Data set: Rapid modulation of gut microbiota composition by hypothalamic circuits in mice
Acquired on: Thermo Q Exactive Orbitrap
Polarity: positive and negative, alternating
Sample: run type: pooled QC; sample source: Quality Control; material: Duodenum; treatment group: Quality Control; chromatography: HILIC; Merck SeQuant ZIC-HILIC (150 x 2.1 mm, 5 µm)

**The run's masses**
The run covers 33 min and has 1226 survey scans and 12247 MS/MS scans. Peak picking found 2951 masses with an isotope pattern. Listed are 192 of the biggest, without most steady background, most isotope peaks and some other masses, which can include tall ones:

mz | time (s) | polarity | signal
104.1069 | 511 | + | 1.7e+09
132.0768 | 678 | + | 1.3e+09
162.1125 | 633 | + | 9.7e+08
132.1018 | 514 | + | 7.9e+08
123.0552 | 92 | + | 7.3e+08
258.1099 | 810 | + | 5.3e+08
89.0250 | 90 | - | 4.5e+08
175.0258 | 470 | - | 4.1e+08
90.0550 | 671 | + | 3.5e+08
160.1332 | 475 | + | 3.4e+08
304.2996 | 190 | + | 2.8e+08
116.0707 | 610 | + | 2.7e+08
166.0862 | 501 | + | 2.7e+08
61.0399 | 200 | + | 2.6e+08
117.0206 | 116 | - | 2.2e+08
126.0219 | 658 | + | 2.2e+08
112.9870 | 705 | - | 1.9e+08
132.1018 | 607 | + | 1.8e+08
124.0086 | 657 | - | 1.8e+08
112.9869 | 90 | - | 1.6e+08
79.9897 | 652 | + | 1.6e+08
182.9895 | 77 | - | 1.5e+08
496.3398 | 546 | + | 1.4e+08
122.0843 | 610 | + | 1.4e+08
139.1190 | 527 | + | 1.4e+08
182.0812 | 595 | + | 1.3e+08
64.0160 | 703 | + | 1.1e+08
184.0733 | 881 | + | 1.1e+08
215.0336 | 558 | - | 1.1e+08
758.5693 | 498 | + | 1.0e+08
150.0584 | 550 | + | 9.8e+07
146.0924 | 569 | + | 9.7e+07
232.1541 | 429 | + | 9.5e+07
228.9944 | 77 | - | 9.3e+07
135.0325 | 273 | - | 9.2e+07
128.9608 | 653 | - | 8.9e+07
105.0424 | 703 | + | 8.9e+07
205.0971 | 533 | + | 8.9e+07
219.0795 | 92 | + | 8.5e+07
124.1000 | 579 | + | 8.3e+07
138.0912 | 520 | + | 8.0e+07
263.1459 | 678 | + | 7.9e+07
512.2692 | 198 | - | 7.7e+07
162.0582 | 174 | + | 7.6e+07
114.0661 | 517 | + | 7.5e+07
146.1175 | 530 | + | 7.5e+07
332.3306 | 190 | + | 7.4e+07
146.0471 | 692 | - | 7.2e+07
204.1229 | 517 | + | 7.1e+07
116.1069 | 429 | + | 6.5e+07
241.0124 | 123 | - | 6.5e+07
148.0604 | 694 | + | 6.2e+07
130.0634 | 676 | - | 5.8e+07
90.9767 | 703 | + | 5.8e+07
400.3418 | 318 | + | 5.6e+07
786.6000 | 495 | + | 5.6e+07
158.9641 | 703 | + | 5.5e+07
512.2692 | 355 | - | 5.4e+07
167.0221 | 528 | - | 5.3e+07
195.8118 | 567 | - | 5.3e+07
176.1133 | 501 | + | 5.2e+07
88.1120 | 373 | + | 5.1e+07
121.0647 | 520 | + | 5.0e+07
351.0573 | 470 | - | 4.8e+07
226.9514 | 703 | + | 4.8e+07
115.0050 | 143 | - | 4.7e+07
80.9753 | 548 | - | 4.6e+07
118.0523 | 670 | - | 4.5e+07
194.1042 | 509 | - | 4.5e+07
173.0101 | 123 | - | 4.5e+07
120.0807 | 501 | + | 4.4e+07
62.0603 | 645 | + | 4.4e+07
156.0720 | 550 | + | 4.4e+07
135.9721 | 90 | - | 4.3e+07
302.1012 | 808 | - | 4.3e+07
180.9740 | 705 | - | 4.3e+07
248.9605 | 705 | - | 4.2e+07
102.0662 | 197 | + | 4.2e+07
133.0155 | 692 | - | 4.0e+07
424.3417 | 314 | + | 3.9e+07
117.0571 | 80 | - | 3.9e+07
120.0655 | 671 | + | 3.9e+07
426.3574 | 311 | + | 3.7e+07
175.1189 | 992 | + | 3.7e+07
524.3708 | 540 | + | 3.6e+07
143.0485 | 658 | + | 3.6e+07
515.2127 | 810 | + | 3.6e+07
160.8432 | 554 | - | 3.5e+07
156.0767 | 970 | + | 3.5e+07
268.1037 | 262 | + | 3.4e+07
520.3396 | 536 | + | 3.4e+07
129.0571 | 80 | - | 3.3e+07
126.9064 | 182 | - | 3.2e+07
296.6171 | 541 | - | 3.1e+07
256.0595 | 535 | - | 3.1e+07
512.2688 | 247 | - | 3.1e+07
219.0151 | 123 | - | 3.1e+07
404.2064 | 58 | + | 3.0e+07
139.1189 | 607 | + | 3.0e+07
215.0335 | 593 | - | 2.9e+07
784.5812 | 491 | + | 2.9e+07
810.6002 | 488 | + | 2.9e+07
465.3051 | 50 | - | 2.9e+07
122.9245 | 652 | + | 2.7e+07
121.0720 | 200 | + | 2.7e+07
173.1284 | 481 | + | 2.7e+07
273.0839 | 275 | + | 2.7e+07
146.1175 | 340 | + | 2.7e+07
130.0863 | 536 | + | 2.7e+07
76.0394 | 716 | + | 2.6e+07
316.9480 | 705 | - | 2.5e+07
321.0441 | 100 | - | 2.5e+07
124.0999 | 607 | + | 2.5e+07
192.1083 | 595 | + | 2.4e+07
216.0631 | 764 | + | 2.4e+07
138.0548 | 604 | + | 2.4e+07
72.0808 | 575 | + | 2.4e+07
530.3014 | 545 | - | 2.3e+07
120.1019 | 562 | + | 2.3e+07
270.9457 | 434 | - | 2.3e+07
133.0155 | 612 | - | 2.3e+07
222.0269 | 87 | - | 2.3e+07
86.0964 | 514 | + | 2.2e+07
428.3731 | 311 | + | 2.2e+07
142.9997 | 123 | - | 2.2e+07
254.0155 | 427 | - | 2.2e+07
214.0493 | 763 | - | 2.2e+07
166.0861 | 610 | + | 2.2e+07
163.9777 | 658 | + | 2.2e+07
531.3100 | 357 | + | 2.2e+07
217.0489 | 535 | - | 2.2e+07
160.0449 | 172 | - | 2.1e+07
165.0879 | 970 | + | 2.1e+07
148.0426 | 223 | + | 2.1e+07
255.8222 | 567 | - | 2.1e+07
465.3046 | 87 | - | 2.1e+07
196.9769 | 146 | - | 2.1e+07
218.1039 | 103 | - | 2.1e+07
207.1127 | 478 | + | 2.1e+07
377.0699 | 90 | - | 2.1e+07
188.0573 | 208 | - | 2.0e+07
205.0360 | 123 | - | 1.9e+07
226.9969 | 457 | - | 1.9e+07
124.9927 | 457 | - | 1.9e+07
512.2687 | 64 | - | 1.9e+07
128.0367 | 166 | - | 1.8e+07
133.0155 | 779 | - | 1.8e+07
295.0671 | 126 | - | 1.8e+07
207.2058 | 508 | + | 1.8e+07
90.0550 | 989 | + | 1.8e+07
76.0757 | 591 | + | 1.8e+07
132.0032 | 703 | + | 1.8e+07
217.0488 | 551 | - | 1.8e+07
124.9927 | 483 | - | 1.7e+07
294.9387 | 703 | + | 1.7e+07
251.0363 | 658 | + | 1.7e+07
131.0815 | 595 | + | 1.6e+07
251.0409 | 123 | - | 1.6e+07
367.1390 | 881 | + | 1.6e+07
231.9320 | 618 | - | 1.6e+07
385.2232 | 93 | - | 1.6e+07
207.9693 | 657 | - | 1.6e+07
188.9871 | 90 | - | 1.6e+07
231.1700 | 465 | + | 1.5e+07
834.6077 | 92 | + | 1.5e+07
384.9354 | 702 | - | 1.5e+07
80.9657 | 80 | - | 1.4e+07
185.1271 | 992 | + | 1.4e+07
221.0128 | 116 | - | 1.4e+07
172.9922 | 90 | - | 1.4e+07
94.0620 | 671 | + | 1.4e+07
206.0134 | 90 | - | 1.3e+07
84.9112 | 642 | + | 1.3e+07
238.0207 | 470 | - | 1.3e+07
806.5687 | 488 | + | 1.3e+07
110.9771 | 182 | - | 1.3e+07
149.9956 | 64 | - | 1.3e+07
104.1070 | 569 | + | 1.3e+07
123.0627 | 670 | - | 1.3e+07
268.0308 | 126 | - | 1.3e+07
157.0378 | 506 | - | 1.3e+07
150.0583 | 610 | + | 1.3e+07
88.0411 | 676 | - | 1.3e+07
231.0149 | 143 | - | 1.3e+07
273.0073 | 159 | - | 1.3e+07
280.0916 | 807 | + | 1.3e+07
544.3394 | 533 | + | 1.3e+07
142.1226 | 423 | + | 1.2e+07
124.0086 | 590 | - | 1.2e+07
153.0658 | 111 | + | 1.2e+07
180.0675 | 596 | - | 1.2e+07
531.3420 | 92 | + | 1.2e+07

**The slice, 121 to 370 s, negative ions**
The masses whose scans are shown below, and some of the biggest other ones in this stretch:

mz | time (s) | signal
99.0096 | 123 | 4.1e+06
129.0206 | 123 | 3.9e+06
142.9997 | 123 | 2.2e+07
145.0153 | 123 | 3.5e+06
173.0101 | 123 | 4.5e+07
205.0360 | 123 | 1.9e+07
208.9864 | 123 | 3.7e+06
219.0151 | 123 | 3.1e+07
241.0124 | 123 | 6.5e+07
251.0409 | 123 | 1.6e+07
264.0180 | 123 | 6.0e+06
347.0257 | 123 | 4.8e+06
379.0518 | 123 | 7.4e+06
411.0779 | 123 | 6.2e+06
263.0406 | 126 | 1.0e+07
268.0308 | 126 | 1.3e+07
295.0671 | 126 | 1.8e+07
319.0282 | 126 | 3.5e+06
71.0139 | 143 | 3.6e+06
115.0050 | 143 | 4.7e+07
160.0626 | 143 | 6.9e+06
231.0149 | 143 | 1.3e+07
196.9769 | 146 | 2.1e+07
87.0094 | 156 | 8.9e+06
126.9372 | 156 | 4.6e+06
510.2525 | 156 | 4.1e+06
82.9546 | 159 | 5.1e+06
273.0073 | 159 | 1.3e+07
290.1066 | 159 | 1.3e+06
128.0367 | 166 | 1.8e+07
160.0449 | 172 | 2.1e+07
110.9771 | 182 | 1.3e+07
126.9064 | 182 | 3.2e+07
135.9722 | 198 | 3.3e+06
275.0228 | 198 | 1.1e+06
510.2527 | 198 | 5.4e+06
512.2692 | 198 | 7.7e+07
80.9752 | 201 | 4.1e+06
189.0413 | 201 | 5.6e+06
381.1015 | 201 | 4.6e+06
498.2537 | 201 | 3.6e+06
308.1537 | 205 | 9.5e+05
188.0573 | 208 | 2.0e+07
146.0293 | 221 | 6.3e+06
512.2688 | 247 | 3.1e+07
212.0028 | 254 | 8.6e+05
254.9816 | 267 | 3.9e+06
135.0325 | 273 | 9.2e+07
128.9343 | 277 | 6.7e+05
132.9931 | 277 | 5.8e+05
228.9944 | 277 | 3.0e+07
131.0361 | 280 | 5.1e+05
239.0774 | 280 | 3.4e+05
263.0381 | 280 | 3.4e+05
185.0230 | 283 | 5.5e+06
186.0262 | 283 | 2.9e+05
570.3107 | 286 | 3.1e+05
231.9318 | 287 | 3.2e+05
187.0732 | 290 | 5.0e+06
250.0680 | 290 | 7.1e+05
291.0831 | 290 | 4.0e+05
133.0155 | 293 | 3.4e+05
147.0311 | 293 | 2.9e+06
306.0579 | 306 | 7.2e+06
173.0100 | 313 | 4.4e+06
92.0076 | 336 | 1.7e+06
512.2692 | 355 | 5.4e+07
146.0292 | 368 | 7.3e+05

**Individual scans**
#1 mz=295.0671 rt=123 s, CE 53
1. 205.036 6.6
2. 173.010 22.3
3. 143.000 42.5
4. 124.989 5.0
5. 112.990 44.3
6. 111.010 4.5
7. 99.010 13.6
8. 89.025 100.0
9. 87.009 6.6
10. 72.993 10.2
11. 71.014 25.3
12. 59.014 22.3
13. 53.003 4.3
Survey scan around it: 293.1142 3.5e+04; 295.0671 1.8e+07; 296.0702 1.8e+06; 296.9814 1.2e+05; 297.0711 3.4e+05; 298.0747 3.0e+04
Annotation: C10H15O10-; most likely C10H16O10 as [M-H]-. No structure assigned. Estimated probability 0.85.
Peak assignments:
  m/z 205.036 C7H9O7- (loss of C3H6O3)
  m/z 173.010 C6H5O6-
  m/z 89.025 C3H5O3-
  m/z 87.009 C3H3O3-
  m/z 72.993 C2HO3-
  m/z 71.014 C3H3O2-
  m/z 59.014 C2H3O2-
  m/z 53.003 C3HO-

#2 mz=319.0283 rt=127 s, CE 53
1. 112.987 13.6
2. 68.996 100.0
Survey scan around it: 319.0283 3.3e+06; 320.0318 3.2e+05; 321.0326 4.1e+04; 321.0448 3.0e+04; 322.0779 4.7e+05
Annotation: Ion formula probably C9H10F3O9-. Another ion of the same compound would help confirm this. Estimated probability 0.85.
Peak assignments:
  m/z 112.987 C4HO4-
  m/z 68.996 CF3-

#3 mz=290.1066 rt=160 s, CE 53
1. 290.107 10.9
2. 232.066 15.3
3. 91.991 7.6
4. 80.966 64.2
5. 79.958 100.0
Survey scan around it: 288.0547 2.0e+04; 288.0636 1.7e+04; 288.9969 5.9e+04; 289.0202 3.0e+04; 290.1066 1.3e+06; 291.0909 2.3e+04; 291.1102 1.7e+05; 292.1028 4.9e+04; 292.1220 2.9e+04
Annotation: Ion formula C12H20NO5S-; adduct and structure open. Estimated probability 0.91.
Peak assignments:
  m/z 290.107 C12H20NO5S- precursor
  m/z 80.966 HO3S-

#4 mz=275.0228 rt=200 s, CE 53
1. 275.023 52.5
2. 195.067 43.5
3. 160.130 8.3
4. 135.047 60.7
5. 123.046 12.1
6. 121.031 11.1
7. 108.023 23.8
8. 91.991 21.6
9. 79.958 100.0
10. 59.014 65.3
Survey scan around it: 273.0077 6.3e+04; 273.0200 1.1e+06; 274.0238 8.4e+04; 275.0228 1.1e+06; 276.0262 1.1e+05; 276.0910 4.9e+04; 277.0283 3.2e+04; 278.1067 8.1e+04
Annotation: [M-H]- of C10H12O7S: Dihydro-ferulic acid sulfate, COc1cc(CCC(=O)O)ccc1OS(=O)(=O)O, or an isomer much like it. Estimated probability 0.92.
Candidates for C10H12O7S [M-H]-, with the chance of each:
  Dihydro-ferulic acid sulfate, COc1cc(CCC(=O)O)ccc1OS(=O)(=O)O 0.21
  COc1ccc(CCC(=O)O)cc1OS(=O)(=O)O 0.10
  other 0.69
Peak assignments:
  m/z 275.023 C10H11O7S- precursor
  m/z 195.067 C10H11O4- (loss of SO3)
  m/z 123.046 C7H7O2-
  m/z 59.014 C2H3O2-

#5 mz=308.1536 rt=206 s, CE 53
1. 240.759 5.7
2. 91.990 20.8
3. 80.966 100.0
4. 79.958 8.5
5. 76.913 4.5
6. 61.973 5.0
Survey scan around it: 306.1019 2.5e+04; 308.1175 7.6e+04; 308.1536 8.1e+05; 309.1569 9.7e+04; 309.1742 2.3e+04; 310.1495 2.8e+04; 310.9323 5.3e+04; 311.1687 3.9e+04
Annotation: C13H26NO5S-; most likely C13H27NO5S as [M-H]-. No structure assigned. Estimated probability 0.97.
Peak assignments:
  m/z 80.966 HO3S-

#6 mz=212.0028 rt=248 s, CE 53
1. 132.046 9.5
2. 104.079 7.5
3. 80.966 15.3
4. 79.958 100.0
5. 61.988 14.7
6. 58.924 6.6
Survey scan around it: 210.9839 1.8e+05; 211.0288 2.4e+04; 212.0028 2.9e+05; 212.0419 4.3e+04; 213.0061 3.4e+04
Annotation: Ion formula C8H6NO4S-; adduct and structure open. Estimated probability 1.00.
Peak assignments:
  m/z 132.046 C8H6NO- (loss of SO3)
  m/z 80.966 HO3S-

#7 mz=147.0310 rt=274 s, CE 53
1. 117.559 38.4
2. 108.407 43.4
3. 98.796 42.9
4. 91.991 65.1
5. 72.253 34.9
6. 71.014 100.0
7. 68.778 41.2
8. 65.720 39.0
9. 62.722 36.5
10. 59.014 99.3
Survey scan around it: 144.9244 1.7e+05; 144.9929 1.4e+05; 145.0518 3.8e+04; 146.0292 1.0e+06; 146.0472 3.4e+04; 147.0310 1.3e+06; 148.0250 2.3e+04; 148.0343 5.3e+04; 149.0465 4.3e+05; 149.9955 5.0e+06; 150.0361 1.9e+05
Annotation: Ion formula probably C5H7O5-. Some main peaks are unassigned, so the spectrum may be mixed.

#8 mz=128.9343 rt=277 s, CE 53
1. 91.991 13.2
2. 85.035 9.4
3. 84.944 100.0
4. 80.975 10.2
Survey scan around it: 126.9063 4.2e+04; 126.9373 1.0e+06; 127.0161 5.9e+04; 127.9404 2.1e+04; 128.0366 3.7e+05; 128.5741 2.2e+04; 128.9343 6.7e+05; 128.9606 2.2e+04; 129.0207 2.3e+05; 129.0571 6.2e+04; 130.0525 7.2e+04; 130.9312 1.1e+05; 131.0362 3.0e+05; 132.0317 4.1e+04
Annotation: Likely inorganic or metal-containing ion. Estimated probability 0.65.

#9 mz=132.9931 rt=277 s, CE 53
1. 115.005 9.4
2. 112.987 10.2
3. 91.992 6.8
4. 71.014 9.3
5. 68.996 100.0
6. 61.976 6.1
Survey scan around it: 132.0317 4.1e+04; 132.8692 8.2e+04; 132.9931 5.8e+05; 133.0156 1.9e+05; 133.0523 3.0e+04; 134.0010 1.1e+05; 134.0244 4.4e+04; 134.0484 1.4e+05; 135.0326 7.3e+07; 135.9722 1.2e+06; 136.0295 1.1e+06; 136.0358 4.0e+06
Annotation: Mass differences fit HF to 112.987. Low-mass fragments fit 71.014 C3H3O2-.

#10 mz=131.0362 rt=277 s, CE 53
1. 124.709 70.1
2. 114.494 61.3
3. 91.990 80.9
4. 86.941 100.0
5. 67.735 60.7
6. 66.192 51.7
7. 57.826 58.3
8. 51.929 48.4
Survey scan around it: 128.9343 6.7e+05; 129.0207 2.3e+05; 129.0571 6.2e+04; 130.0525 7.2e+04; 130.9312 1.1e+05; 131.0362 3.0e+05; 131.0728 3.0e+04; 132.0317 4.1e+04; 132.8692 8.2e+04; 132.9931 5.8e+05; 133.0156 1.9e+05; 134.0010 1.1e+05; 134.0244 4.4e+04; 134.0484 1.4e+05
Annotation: Ion formula probably C6H3N4-. Some main peaks are unassigned, so the spectrum may be mixed.

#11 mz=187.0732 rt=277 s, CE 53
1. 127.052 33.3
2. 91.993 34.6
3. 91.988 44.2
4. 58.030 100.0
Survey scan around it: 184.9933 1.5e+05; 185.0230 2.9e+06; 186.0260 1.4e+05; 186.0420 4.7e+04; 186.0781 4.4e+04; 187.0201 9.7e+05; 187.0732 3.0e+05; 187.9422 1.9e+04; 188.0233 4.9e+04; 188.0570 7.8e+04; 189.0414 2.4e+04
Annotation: Ion formula probably C7H11N2O4-. The spectrum may be mixed.

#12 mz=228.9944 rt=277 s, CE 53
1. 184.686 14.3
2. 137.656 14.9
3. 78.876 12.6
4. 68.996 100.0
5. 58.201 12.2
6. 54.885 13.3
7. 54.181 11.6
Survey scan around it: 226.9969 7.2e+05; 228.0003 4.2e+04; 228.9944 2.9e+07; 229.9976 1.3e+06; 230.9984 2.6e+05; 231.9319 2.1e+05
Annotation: Ion formula C4H3F6O4-; adduct and structure open. A better scan would help confirm this. Estimated probability 0.96.
Peak assignments:
  m/z 68.996 CF3-

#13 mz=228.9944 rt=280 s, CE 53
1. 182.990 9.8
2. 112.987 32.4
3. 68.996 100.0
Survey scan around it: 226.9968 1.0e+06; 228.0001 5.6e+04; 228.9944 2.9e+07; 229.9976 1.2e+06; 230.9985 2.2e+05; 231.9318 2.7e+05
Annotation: Ion formula C4H3F6O4-; adduct and structure open. Estimated probability 0.99.
Peak assignments:
  m/z 182.990 C3HF6O2- (loss of CH2O2)
  m/z 68.996 CF3-

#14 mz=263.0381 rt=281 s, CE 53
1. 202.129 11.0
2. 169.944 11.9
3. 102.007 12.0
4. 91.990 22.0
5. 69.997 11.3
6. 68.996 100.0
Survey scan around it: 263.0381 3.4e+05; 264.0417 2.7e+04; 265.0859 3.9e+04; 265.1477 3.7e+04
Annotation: Ion formula probably C7H10F3O7-. Another ion of the same compound would help confirm this. Estimated probability 0.69.
Peak assignments:
  m/z 68.996 CF3-

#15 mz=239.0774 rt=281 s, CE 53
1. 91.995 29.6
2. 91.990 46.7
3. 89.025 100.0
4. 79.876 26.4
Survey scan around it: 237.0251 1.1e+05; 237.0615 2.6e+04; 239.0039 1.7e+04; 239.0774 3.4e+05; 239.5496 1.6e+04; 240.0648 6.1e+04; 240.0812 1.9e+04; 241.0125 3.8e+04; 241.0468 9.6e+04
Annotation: Ion formula probably C8H15O8-. A better scan would help confirm this. Estimated probability 0.72.
Peak assignments:
  m/z 89.025 C3H5O3-

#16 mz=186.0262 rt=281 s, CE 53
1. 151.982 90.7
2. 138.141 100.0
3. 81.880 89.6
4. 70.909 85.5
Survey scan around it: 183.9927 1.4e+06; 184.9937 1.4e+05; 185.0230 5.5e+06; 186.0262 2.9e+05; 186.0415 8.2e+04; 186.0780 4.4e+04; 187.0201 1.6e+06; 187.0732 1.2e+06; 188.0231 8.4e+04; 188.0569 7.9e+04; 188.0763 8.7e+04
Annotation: Likely inorganic or metal-containing ion. Estimated probability 0.65.

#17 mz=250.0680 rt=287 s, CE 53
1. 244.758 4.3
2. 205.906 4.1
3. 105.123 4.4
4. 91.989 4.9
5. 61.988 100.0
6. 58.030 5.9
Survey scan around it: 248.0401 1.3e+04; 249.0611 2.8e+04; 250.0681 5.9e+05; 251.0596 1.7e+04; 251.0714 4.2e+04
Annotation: Ranked ion formulas (unconfirmed): C7H12N3O7- 0.87. Low-mass fragments fit 58.030 C2H4NO-.

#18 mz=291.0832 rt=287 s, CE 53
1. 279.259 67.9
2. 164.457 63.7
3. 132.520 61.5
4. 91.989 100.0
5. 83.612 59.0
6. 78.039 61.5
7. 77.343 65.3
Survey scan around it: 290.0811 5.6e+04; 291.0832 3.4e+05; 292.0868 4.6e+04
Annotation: Ion formula probably C10H15N2O8-. A better scan would help confirm this. Some main peaks are unassigned, so the spectrum may be mixed.

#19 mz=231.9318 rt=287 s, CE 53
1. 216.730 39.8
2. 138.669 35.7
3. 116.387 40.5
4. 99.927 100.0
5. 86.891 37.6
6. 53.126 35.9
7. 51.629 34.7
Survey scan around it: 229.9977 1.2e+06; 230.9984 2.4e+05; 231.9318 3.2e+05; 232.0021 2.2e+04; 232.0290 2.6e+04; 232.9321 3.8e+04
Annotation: Likely inorganic or metal-containing ion. A better scan would help confirm this. Estimated probability 0.78.

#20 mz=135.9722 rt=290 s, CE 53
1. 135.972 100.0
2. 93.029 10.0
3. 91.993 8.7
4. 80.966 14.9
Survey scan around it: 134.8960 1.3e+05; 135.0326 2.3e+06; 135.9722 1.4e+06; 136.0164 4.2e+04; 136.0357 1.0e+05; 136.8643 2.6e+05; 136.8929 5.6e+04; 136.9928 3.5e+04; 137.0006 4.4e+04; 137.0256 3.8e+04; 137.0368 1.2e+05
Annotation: Likely inorganic or metal-containing ion. A better scan would help confirm this. Estimated probability 0.78.

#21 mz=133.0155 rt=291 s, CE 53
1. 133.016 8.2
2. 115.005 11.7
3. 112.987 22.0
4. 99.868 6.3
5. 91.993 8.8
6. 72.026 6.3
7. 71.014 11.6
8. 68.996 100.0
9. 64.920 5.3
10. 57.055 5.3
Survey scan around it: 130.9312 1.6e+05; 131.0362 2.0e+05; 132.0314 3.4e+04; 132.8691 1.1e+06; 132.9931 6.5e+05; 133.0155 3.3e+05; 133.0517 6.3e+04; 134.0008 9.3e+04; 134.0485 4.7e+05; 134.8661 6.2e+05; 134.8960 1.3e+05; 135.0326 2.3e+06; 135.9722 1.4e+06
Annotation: Low-mass fragments fit 71.014 C3H3O2-. The spectrum may be mixed.

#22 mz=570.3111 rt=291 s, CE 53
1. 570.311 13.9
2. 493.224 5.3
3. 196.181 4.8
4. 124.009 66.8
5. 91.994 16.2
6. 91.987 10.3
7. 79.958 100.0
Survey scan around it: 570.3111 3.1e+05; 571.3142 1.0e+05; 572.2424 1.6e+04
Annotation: Ion formula probably C29H48NO8S-. Estimated probability 0.64.

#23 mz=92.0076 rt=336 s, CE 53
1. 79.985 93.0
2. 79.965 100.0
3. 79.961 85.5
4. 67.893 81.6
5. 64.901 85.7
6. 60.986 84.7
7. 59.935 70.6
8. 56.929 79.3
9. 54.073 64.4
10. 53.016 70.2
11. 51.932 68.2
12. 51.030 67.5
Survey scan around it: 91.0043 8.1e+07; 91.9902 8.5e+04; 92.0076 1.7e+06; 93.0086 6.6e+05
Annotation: Likely inorganic or metal-containing ion. Estimated probability 0.65.

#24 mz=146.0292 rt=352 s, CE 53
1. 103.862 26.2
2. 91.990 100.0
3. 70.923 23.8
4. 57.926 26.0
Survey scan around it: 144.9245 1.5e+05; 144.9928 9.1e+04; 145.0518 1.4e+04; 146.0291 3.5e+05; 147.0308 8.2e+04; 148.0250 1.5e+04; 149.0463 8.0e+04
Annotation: Likely inorganic or metal-containing ion. Estimated probability 0.65.

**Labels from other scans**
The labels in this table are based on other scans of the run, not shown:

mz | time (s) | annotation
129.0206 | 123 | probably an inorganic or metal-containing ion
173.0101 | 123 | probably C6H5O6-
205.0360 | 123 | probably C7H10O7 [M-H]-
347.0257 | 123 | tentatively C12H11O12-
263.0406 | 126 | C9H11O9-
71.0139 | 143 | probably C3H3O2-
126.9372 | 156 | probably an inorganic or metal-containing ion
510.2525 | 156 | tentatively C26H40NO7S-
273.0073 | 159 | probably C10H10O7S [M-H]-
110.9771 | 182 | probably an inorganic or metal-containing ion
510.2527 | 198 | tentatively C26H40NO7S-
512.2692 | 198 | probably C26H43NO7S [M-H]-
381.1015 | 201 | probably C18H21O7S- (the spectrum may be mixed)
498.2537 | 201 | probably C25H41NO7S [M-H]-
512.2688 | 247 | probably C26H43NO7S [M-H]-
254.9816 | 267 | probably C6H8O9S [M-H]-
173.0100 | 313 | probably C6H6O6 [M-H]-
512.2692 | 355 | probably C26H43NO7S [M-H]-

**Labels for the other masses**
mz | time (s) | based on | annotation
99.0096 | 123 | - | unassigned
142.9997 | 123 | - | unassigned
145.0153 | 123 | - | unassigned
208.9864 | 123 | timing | probably [M+Cl]- of the molecule that gives 173.0101 (C6H6O6)
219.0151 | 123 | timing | probably [M+HCOO]- of the molecule that gives 173.0101 (C6H6O6)
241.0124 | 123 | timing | probably [M+Cl]- of the molecule that gives 205.0360 (C7H10O7)
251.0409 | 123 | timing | probably [M+HCOO]- of the molecule that gives 205.0360 (C7H10O7)
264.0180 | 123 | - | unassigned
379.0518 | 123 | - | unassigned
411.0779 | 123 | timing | probably [2M-H]- of the molecule that gives 205.0360 (C7H10O7)
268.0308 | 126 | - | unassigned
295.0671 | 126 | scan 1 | probably C10H16O10 [M-H]-
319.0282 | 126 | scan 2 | tentatively C9H10F3O9-
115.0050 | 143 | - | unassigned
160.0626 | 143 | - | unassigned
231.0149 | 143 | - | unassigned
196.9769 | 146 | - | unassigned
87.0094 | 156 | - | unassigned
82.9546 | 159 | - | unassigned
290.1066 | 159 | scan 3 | C12H20NO5S-
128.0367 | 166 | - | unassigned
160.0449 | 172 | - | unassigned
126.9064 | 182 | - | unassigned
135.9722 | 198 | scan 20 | probably an inorganic or metal-containing ion
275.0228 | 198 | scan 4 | Dihydro-ferulic acid sulfate or an isomer, C10H12O7S [M-H]-
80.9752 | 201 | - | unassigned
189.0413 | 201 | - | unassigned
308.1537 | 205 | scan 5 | probably C13H27NO5S [M-H]-
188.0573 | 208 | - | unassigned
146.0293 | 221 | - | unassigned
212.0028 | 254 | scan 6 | C8H6NO4S-
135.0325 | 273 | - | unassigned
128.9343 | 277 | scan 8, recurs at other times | probably an inorganic or metal-containing ion (perhaps background, or a peak's tail)
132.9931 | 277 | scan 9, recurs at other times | unassigned (perhaps background, or a peak's tail)
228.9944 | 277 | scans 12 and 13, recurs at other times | probably C4H3F6O4- (perhaps background, or a peak's tail)
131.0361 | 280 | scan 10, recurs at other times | tentatively C6H3N4- (the spectrum may be mixed) (perhaps background, or a peak's tail)
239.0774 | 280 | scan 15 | tentatively C8H15O8-
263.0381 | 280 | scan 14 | tentatively C7H10F3O7-
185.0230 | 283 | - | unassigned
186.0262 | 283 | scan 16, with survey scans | probably an isotope peak of 185.0230
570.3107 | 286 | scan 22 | tentatively C29H48NO8S-
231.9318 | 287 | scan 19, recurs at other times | probably an inorganic or metal-containing ion (perhaps background, or a peak's tail)
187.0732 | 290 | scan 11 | tentatively C7H11N2O4- (the spectrum may be mixed)
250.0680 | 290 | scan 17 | unassigned
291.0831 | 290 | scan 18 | tentatively C10H15N2O8- (the spectrum may be mixed)
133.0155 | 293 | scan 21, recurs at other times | unassigned (perhaps background, or a peak's tail)
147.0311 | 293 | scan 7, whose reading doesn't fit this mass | unassigned
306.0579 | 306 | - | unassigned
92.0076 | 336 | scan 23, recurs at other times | probably an inorganic or metal-containing ion (perhaps background, or a peak's tail)
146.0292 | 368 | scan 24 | probably an inorganic or metal-containing ion

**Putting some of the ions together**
- At 123 s, 4 masses probably come from one molecule, C7H10O7: 205.0360 [M-H]-, 251.0409 [M+HCOO]-, 241.0124 [M+Cl]- and 411.0779 [2M-H]-.
- At 123 s, 3 masses probably come from one molecule, C6H6O6: 173.0101 [M-H]-, 219.0151 [M+HCOO]- and 208.9864 [M+Cl]-.